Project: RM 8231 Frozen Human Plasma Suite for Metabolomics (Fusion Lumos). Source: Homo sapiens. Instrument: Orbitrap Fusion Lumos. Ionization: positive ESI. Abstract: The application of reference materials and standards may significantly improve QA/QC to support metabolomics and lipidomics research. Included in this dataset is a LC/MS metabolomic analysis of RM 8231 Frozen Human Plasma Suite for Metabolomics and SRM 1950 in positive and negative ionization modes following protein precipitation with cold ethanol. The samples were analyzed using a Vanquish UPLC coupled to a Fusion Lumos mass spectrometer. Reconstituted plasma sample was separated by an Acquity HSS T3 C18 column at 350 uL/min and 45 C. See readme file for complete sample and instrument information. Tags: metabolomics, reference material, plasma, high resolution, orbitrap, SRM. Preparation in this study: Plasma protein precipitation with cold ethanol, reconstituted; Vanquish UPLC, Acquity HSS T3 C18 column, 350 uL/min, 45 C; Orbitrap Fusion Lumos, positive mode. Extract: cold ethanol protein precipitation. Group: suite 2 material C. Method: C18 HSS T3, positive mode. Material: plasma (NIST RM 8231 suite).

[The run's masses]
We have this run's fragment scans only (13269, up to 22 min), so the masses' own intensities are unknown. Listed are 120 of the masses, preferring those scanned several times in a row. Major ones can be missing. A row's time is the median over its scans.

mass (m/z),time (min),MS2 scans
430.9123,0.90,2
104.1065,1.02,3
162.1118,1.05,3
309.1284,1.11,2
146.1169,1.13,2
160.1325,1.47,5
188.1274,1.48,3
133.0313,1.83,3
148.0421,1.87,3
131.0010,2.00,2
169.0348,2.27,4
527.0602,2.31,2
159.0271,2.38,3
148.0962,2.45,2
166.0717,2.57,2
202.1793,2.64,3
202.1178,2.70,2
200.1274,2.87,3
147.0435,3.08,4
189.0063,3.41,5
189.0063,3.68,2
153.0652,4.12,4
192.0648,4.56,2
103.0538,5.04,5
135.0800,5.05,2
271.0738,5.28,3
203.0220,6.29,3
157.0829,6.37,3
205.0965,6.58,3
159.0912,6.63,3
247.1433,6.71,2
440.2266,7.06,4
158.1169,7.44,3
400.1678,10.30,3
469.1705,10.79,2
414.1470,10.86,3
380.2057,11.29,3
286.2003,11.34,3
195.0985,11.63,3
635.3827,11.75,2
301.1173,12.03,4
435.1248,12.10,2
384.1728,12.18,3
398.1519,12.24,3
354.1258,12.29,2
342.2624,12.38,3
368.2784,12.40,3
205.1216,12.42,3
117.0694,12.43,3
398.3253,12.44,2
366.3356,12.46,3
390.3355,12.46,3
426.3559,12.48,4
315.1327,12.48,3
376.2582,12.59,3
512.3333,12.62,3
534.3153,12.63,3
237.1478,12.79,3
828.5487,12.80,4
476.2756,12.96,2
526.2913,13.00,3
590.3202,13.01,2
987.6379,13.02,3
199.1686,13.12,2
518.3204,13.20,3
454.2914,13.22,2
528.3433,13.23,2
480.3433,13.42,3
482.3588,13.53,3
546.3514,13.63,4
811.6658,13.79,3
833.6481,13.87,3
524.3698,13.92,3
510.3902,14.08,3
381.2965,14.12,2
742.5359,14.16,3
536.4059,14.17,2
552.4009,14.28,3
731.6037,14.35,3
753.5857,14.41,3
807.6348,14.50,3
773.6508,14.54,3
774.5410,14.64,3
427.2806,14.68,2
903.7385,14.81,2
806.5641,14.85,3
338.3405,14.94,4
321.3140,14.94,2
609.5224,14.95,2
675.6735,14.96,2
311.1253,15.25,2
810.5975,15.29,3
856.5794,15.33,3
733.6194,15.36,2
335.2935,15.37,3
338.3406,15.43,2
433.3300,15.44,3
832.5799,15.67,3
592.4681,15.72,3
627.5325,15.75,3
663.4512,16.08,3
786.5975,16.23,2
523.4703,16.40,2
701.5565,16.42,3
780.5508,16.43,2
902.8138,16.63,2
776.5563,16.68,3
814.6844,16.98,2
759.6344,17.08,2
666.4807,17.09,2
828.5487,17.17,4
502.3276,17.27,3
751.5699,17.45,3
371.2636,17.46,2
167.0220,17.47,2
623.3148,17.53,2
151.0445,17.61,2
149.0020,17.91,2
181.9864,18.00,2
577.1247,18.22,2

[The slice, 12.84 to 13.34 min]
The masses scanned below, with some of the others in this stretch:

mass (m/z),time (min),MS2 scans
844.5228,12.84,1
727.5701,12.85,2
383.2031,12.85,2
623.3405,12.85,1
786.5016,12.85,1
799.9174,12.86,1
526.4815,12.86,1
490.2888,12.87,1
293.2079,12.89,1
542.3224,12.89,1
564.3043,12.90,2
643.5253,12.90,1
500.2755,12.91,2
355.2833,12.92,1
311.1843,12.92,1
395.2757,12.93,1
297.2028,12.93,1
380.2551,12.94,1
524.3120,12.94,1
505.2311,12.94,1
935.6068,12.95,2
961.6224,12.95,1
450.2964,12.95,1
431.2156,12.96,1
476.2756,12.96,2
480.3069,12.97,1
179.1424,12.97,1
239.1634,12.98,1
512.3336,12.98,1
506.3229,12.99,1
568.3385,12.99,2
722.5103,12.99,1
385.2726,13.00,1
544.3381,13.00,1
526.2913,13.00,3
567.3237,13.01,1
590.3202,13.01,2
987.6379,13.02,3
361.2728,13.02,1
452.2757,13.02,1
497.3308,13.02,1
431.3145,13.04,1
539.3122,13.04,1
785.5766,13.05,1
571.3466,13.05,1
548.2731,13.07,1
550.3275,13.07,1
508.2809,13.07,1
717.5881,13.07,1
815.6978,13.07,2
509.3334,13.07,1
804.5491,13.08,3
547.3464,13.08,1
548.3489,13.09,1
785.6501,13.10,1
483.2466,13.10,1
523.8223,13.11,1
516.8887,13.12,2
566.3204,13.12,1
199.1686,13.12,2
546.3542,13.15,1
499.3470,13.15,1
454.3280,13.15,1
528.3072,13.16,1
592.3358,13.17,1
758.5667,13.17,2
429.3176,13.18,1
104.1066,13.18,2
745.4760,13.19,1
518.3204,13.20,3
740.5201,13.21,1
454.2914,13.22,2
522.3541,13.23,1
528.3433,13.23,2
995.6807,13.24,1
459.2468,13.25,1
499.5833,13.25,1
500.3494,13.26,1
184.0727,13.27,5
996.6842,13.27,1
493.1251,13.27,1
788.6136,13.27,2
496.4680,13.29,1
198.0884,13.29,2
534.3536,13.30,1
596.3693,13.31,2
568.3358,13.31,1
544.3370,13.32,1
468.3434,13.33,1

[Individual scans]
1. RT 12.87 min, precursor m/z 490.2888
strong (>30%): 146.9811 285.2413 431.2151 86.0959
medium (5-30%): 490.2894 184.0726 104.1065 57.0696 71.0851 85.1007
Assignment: Assigned product ions: 285.2413 C17H33O3+, 146.9811 C2H5NaO4P+. Tentatively the lipid LPC 14:0 (C22H46NO7P, [M+Na]+). Confidence 0.67.

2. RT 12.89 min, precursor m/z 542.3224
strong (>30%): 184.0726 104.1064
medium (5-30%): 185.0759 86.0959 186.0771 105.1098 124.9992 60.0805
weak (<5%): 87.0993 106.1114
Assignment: Peaks explained: 184.0726 C5H15NO4P+, 124.9992 C2H6O4P+, 104.1064 C5H14NO+, 86.0959 C5H12N+, 60.0805 C3H10N+. LPC 20:5, C28H48NO7P, [M+H]+; lysophosphatidylcholine by its class-specific fragments.

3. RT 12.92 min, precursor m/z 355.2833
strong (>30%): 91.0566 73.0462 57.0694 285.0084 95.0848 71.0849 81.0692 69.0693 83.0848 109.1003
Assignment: Assigned ions: 95.0848 C7H11+, 71.0849 C5H11+, 57.0694 C4H9+. C21H39O4+; most likely C21H38O4 as [M+H]+. No structure assigned. Confidence 0.94.

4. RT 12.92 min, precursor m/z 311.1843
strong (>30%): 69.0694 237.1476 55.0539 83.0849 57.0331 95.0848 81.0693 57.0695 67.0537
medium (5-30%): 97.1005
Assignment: Fragments: 237.1476 C14H21O3+, 95.0848 C7H11+, 83.0849 C6H11+, 69.0694 C5H9+, 57.0331 C3H5O+, 55.0539 C4H7+. Best ion formula, uncertain: C17H27O5+. Confidence 0.89.

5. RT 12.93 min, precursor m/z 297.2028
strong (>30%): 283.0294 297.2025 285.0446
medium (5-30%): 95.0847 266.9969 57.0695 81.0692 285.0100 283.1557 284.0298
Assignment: Fragment formulas: 95.0847 C7H11+, 57.0695 C4H9+. C15H30NaO4+; most likely C15H30O4 as [M+Na]+. No structure assigned.

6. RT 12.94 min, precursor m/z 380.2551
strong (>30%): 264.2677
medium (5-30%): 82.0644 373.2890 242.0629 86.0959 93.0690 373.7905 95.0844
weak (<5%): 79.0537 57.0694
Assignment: Assigned ions: 95.0844 C7H11+, 93.0690 C7H9+, 86.0959 C5H12N+, 82.0644 C5H8N+. Likely the lipid SPBP 18:1;O2 (C18H38NO5P, [M+H]+).

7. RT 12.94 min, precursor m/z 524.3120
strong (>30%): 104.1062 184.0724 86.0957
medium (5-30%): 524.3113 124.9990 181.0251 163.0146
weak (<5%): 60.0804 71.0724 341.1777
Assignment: Comes out with scan 2, and together they fit one molecule, C28H48NO7P, as [M+H]+ there and [M+H-H2O]+ here. The ion is then C28H47NO6P+.

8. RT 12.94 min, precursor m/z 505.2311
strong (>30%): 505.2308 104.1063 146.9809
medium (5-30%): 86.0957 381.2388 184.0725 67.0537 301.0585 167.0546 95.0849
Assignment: Small ions: 104.1063 C5H14NO+, 95.0849 C7H11+, 86.0957 C5H12N+, 67.0537 C5H7+. Often a marker: 104.1063 (choline); isomers are possible. No confident formula. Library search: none.

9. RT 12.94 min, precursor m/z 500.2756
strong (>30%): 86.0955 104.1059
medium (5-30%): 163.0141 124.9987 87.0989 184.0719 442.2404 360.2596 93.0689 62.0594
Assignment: Likely the lipid LPE 20:5 (C25H42NO7P, [M+H]+). This scan alone may not settle the call. Confidence 0.76.

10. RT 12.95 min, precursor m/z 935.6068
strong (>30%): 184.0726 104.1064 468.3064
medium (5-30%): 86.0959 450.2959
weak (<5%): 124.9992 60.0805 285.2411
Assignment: Comes out with scan 1, and together they fit one molecule, C22H46NO7P, as [M+Na]+ there and [2M+H]+ here. The ion is then C44H93N2O14P2+.

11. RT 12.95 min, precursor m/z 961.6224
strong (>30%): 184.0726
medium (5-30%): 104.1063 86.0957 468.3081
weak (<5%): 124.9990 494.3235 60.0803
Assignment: Small ions: 104.1063 C5H14NO+, 86.0957 C5H12N+. Often a marker: 104.1063 (choline); isomers are possible. No confident formula. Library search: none.

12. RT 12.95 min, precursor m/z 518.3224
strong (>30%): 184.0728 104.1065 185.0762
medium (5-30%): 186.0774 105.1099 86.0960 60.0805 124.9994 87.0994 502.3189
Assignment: Fragment formulas: 184.0728 C5H15NO4P+, 104.1065 C5H14NO+, 86.0960 C5H12N+. LPC 18:3, C26H48NO7P, [M+H]+; lysophosphatidylcholine by its class-specific fragments. The chain is known only by its carbons and double bonds.

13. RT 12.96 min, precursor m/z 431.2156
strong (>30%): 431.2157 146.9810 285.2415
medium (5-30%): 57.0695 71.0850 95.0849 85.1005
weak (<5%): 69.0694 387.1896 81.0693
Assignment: Small ions: 95.0849 C7H11+, 85.1005 C6H13+, 71.0850 C5H11+, 69.0694 C5H9+, 57.0695 C4H9+. No confident formula. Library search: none.

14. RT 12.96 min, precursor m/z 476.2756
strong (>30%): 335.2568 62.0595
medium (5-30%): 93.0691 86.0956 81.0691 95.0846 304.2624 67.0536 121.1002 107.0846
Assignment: Peaks explained: 95.0846 C7H11+, 93.0691 C7H9+, 81.0691 C6H9+, 62.0595 C2H8NO+. LPE 18:3, C23H42NO7P, [M+H]+; lysophosphatidylethanolamine by its class-specific fragments.

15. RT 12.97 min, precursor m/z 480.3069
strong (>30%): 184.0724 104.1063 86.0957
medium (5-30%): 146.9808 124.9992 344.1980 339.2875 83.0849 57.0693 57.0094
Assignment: Fragments: 184.0724 C5H15NO4P+, 104.1063 C5H14NO+, 86.0957 C5H12N+. Ion formula C23H47NO7P+; adduct and structure open. Confidence 1.00. Likely class: Glycerophospholipids.

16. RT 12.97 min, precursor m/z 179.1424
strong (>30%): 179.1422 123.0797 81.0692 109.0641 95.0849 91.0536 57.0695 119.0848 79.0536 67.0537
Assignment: Assigned ions: 123.0797 C8H11O+, 109.0641 C7H9O+, 81.0692 C6H9+. C12H19O+; most likely C12H18O as [M+H]+. No structure assigned. Confidence 0.87.

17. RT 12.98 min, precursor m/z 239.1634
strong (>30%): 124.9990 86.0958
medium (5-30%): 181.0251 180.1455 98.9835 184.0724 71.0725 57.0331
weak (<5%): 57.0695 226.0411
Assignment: Small ions: 86.0958 C5H12N+, 57.0331 C3H5O+. No confident formula. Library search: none.

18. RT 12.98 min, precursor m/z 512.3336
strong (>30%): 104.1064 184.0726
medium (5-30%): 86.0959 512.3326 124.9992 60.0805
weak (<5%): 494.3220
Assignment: Assigned product ions: 184.0726 C5H15NO4P+, 104.1064 C5H14NO+, 86.0959 C5H12N+. Tentatively the lipid LPC 16:0;O (C24H50NO8P, [M+H]+). Confidence 0.99.

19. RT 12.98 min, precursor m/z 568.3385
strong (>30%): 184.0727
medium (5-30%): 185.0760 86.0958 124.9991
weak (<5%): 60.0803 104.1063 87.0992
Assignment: [M+H]+ of LPC 22:6, C30H50NO7P (rule-based lipid annotation).

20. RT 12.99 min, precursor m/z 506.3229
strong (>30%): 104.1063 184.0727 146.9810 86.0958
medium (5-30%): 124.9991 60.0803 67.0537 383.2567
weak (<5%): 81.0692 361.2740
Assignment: Fragment formulas: 184.0727 C5H15NO4P+, 124.9991 C2H6O4P+, 104.1063 C5H14NO+, 86.0958 C5H12N+. C25H49NO7P+; most likely C25H48NO7P as [M+H]+. No structure assigned. Confidence 0.92. Likely class: Glycerophospholipids.

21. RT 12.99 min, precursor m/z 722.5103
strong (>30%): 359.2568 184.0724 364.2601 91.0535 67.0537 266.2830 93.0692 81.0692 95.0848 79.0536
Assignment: Fragments: 364.2601 C25H34NO+, 184.0724 C5H15NO4P+, 91.0535 C7H7+, 67.0537 C5H7+. Ion formula C41H73NO7P+; adduct and structure open. Confidence 1.00. Likely class: Glycerophospholipids.

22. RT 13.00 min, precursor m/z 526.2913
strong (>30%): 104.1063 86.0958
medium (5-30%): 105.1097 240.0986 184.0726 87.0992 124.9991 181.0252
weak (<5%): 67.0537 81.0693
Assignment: C27H45NO7P+; most likely C27H44NO7P as [M+H]+. No structure assigned. This scan alone may not settle the call. Confidence 0.73.

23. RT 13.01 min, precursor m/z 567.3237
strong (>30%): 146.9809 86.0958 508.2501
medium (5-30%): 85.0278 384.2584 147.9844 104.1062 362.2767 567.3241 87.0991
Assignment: Tentatively the lipid LPC 20:4 (C28H50NO7P, [M+Na]+). The selected precursor is its M+1 isotope peak. Confidence 0.59.

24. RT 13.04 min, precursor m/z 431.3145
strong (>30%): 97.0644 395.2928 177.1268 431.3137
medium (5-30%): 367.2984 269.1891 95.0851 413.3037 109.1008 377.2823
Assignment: Assigned ions: 395.2928 C27H39O2+, 177.1268 C12H17O+, 97.0644 C6H9O+. [M+H]+ of C27H42O4: CC(CCCC(C)C1CCC2C3C(O)CC4=CC(=O)CCC4(C)C3CCC12C)C(=O)O. Confidence 0.95. Likely class: Steroids and steroid derivatives.
Structure candidates for C27H42O4 [M+H]+, most likely first: CC(CCCC(C)C1CCC2C3C(O)CC4=CC(=O)CCC4(C)C3CCC12C)C(=O)O: 0.95; none of these: 0.05

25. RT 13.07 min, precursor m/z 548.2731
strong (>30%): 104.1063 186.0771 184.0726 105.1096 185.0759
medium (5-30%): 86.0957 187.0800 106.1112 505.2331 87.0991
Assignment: Elutes with scan 22, and the two masses fit one molecule, C27H44NO7P, as [M+H]+ there and [M+Na]+ here. Tentatively the lipid LPE 22:6 (C27H44NO7P, [M+Na]+). This scan alone may not settle the call. Confidence 0.54.

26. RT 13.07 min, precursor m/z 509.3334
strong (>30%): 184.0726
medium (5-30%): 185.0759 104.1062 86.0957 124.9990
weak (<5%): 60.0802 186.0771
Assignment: Assigned ions: 184.0726 C5H15NO4P+, 124.9990 C2H6O4P+, 104.1062 C5H14NO+, 86.0957 C5H12N+. Ion formula C24H50N2O7P+; adduct and structure open. Confidence 0.96.

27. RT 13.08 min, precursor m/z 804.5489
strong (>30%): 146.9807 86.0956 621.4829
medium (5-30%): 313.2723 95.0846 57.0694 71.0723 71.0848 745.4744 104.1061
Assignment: Fragments: 313.2723 C19H37O3+, 146.9807 C2H5NaO4P+, 95.0846 C7H11+, 86.0956 C5H12N+. C44H80NNaO8P+; most likely C44H80NO8P as [M+Na]+. No structure assigned. Confidence 0.92. Likely class: Glycerophospholipids.

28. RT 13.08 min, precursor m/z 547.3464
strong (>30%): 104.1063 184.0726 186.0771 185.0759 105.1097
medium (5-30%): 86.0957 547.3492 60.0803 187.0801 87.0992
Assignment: Ion formula C25H53N2NaO7P+; adduct and structure open. Another ion of the same compound would help confirm this. Confidence 0.91.

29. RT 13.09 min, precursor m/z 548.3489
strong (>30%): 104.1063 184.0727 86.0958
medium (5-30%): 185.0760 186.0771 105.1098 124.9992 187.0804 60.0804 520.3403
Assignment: Small ions: 104.1063 C5H14NO+, 86.0958 C5H12N+, 60.0804 C3H10N+. Often a marker: 104.1063 (choline); isomers are possible. No confident formula. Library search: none.

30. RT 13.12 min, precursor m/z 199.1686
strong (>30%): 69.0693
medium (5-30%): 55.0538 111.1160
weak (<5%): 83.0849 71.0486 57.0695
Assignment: Ion formula C12H23O2+; adduct and structure open. Confidence 1.00.

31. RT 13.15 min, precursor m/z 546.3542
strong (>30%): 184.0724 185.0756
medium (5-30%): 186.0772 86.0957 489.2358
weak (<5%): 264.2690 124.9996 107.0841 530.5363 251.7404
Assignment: Ion formula C28H53NO7P+; adduct and structure open. Confidence 0.97. Likely class: Glycerophospholipids. This scan alone may not settle the call.

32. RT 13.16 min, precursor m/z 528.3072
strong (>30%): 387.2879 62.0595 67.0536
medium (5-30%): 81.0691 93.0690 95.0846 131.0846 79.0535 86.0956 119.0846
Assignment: Fragment formulas: 131.0846 C10H11+, 95.0846 C7H11+, 93.0690 C7H9+, 81.0691 C6H9+, 67.0536 C5H7+, 62.0595 C2H8NO+. lysophosphatidylethanolamine; LPE 22:5; C27H46NO7P; [M+H]+.

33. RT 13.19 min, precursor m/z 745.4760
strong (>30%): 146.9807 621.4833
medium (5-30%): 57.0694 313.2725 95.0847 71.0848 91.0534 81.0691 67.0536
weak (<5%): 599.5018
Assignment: Ion formula C41H71NaO8P+; adduct and structure open. Another ion of the same compound would help confirm this. Confidence 0.95.

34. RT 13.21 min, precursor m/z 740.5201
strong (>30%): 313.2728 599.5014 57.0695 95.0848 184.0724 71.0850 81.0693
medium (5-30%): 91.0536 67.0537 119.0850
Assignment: Peaks explained: 184.0724 C5H15NO4P+, 95.0848 C7H11+, 71.0850 C5H11+, 57.0695 C4H9+. Ion formula C41H75NO8P+; adduct and structure open. Confidence 1.00. Likely class: Glycerophospholipids.

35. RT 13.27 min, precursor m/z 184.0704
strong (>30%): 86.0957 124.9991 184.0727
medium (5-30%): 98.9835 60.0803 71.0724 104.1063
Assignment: Small ions: 60.0803 C3H10N+. No confident formula. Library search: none.

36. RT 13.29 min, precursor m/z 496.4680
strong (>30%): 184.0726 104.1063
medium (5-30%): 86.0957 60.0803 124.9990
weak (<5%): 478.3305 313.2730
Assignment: Small ions: 104.1063 C5H14NO+, 86.0957 C5H12N+, 60.0803 C3H10N+. Often a marker: 104.1063 (choline); isomers are possible. No confident formula. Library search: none.

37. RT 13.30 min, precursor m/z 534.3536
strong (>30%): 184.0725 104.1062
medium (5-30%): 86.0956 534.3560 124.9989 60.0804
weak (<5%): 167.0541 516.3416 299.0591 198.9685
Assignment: Peaks explained: 184.0725 C5H15NO4P+, 104.1062 C5H14NO+, 86.0956 C5H12N+. Fragments are those of a lysophosphatidylcholine. Mass fits LPC 19:2, C27H52NO7P, as [M+H]+.

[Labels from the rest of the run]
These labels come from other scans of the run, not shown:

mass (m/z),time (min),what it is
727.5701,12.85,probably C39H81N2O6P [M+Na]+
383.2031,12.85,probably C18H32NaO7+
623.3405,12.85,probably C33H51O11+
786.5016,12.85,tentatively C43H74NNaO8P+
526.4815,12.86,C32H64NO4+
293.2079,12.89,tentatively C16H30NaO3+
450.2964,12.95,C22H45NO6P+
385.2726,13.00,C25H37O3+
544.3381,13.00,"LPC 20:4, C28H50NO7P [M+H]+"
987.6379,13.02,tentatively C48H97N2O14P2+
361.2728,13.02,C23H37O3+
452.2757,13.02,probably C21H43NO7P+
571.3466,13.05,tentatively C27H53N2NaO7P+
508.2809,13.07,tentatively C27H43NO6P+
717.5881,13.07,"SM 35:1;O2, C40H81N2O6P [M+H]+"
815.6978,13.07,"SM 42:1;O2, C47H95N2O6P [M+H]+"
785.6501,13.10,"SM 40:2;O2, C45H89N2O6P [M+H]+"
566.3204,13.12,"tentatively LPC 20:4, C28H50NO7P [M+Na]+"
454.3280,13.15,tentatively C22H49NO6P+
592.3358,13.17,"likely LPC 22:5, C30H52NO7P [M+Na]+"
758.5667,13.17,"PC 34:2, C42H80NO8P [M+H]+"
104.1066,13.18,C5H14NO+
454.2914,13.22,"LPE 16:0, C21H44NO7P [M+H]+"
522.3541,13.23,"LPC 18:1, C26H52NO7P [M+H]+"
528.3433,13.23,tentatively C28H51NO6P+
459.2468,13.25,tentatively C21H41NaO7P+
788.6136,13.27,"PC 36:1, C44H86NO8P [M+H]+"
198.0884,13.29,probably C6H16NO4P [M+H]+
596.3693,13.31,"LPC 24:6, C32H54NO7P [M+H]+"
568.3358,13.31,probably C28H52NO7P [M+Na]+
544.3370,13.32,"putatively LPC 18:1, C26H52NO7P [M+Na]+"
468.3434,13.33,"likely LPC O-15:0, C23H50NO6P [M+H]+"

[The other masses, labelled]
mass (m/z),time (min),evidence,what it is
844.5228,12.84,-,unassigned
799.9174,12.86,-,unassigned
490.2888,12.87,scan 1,"tentatively LPC 14:0, C22H46NO7P [M+Na]+"
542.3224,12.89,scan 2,"LPC 20:5, C28H48NO7P [M+H]+"
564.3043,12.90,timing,probably [M+Na]+ of the molecule that gives 542.3224 (LPC 20:5)
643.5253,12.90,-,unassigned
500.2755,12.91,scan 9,"likely LPE 20:5, C25H42NO7P [M+H]+"
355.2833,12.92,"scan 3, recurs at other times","probably C21H38O4 [M+H]+ (perhaps background, or a peak's tail)"
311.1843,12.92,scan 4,tentatively C17H27O5+
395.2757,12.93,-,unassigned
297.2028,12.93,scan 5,probably C15H30O4 [M+Na]+
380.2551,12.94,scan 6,"likely SPBP 18:1;O2, C18H38NO5P [M+H]+"
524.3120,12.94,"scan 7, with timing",probably [M+H-H2O]+ of the molecule that gives 542.3224 (LPC 20:5)
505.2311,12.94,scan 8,unassigned
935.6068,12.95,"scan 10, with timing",probably [2M+H]+ of the molecule that gives 490.2888 (tentatively LPC 14:0)
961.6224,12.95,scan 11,unassigned
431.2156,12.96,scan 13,unassigned
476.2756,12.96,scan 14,"LPE 18:3, C23H42NO7P [M+H]+"
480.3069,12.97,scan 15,C23H47NO7P+
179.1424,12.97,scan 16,probably C12H18O [M+H]+
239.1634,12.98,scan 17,unassigned
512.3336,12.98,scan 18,"tentatively LPC 16:0;O, C24H50NO8P [M+H]+"
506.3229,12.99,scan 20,probably C25H48NO7P [M+H]+
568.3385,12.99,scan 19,"LPC 22:6, C30H50NO7P [M+H]+"
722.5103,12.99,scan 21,C41H73NO7P+
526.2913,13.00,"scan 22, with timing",probably [M+H]+ of the molecule that gives 548.2731 (tentatively LPE 22:6)
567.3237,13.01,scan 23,perhaps an isotope peak of C28H50NNaO7P+
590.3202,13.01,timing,probably [M+Na]+ of the molecule that gives 568.3385 (LPC 22:6)
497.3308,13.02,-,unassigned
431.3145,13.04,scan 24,"CC(CCCC(C)C1CCC2C3C(O)CC4=CC(=O)CCC4(C)C3CCC12C)C(=O)O, C27H42O4 [M+H]+"
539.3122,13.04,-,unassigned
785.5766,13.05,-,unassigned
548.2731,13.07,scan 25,"tentatively LPE 22:6, C27H44NO7P [M+Na]+"
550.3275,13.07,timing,probably [M+H-H2O]+ of the molecule that gives 568.3385 (LPC 22:6)
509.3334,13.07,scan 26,C24H50N2O7P+
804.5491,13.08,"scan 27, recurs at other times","probably C44H80NO8P [M+Na]+ (perhaps background, or a peak's tail)"
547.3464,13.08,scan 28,probably C25H53N2NaO7P+
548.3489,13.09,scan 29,unassigned
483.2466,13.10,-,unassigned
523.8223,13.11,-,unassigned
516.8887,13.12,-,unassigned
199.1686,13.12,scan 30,C12H23O2+
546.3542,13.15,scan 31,probably C28H53NO7P+
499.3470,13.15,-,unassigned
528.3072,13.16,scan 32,"LPE 22:5, C27H46NO7P [M+H]+"
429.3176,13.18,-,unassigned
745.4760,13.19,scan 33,probably C41H71NaO8P+
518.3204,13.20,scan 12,"LPC 18:3, C26H48NO7P [M+H]+"
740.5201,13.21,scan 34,C41H75NO8P+
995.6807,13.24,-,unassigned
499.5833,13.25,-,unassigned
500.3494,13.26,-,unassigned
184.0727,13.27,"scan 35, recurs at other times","unassigned (perhaps background, or a peak's tail)"
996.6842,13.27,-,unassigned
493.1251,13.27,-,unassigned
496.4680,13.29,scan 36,unassigned
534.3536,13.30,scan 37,"LPC 19:2, C27H52NO7P [M+H]+"

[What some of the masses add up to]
- At 12.87 min, 2 masses probably come from one molecule, tentatively LPC 14:0 (C22H46NO7P): 490.2888 [M+Na]+ and 935.6068 [2M+H]+.
- At 12.89 min, 3 masses probably come from one molecule, LPC 20:5 (C28H48NO7P): 542.3224 [M+H]+, 564.3043 [M+Na]+ and 524.3120 [M+H-H2O]+.
- At 12.99 min, 3 masses probably come from one molecule, LPC 22:6 (C30H50NO7P): 568.3385 [M+H]+, 590.3202 [M+Na]+ and 550.3275 [M+H-H2O]+.
- At 13.07 min, 2 masses probably come from one molecule, tentatively LPE 22:6 (C27H44NO7P): 548.2731 [M+Na]+ and 526.2913 [M+H]+.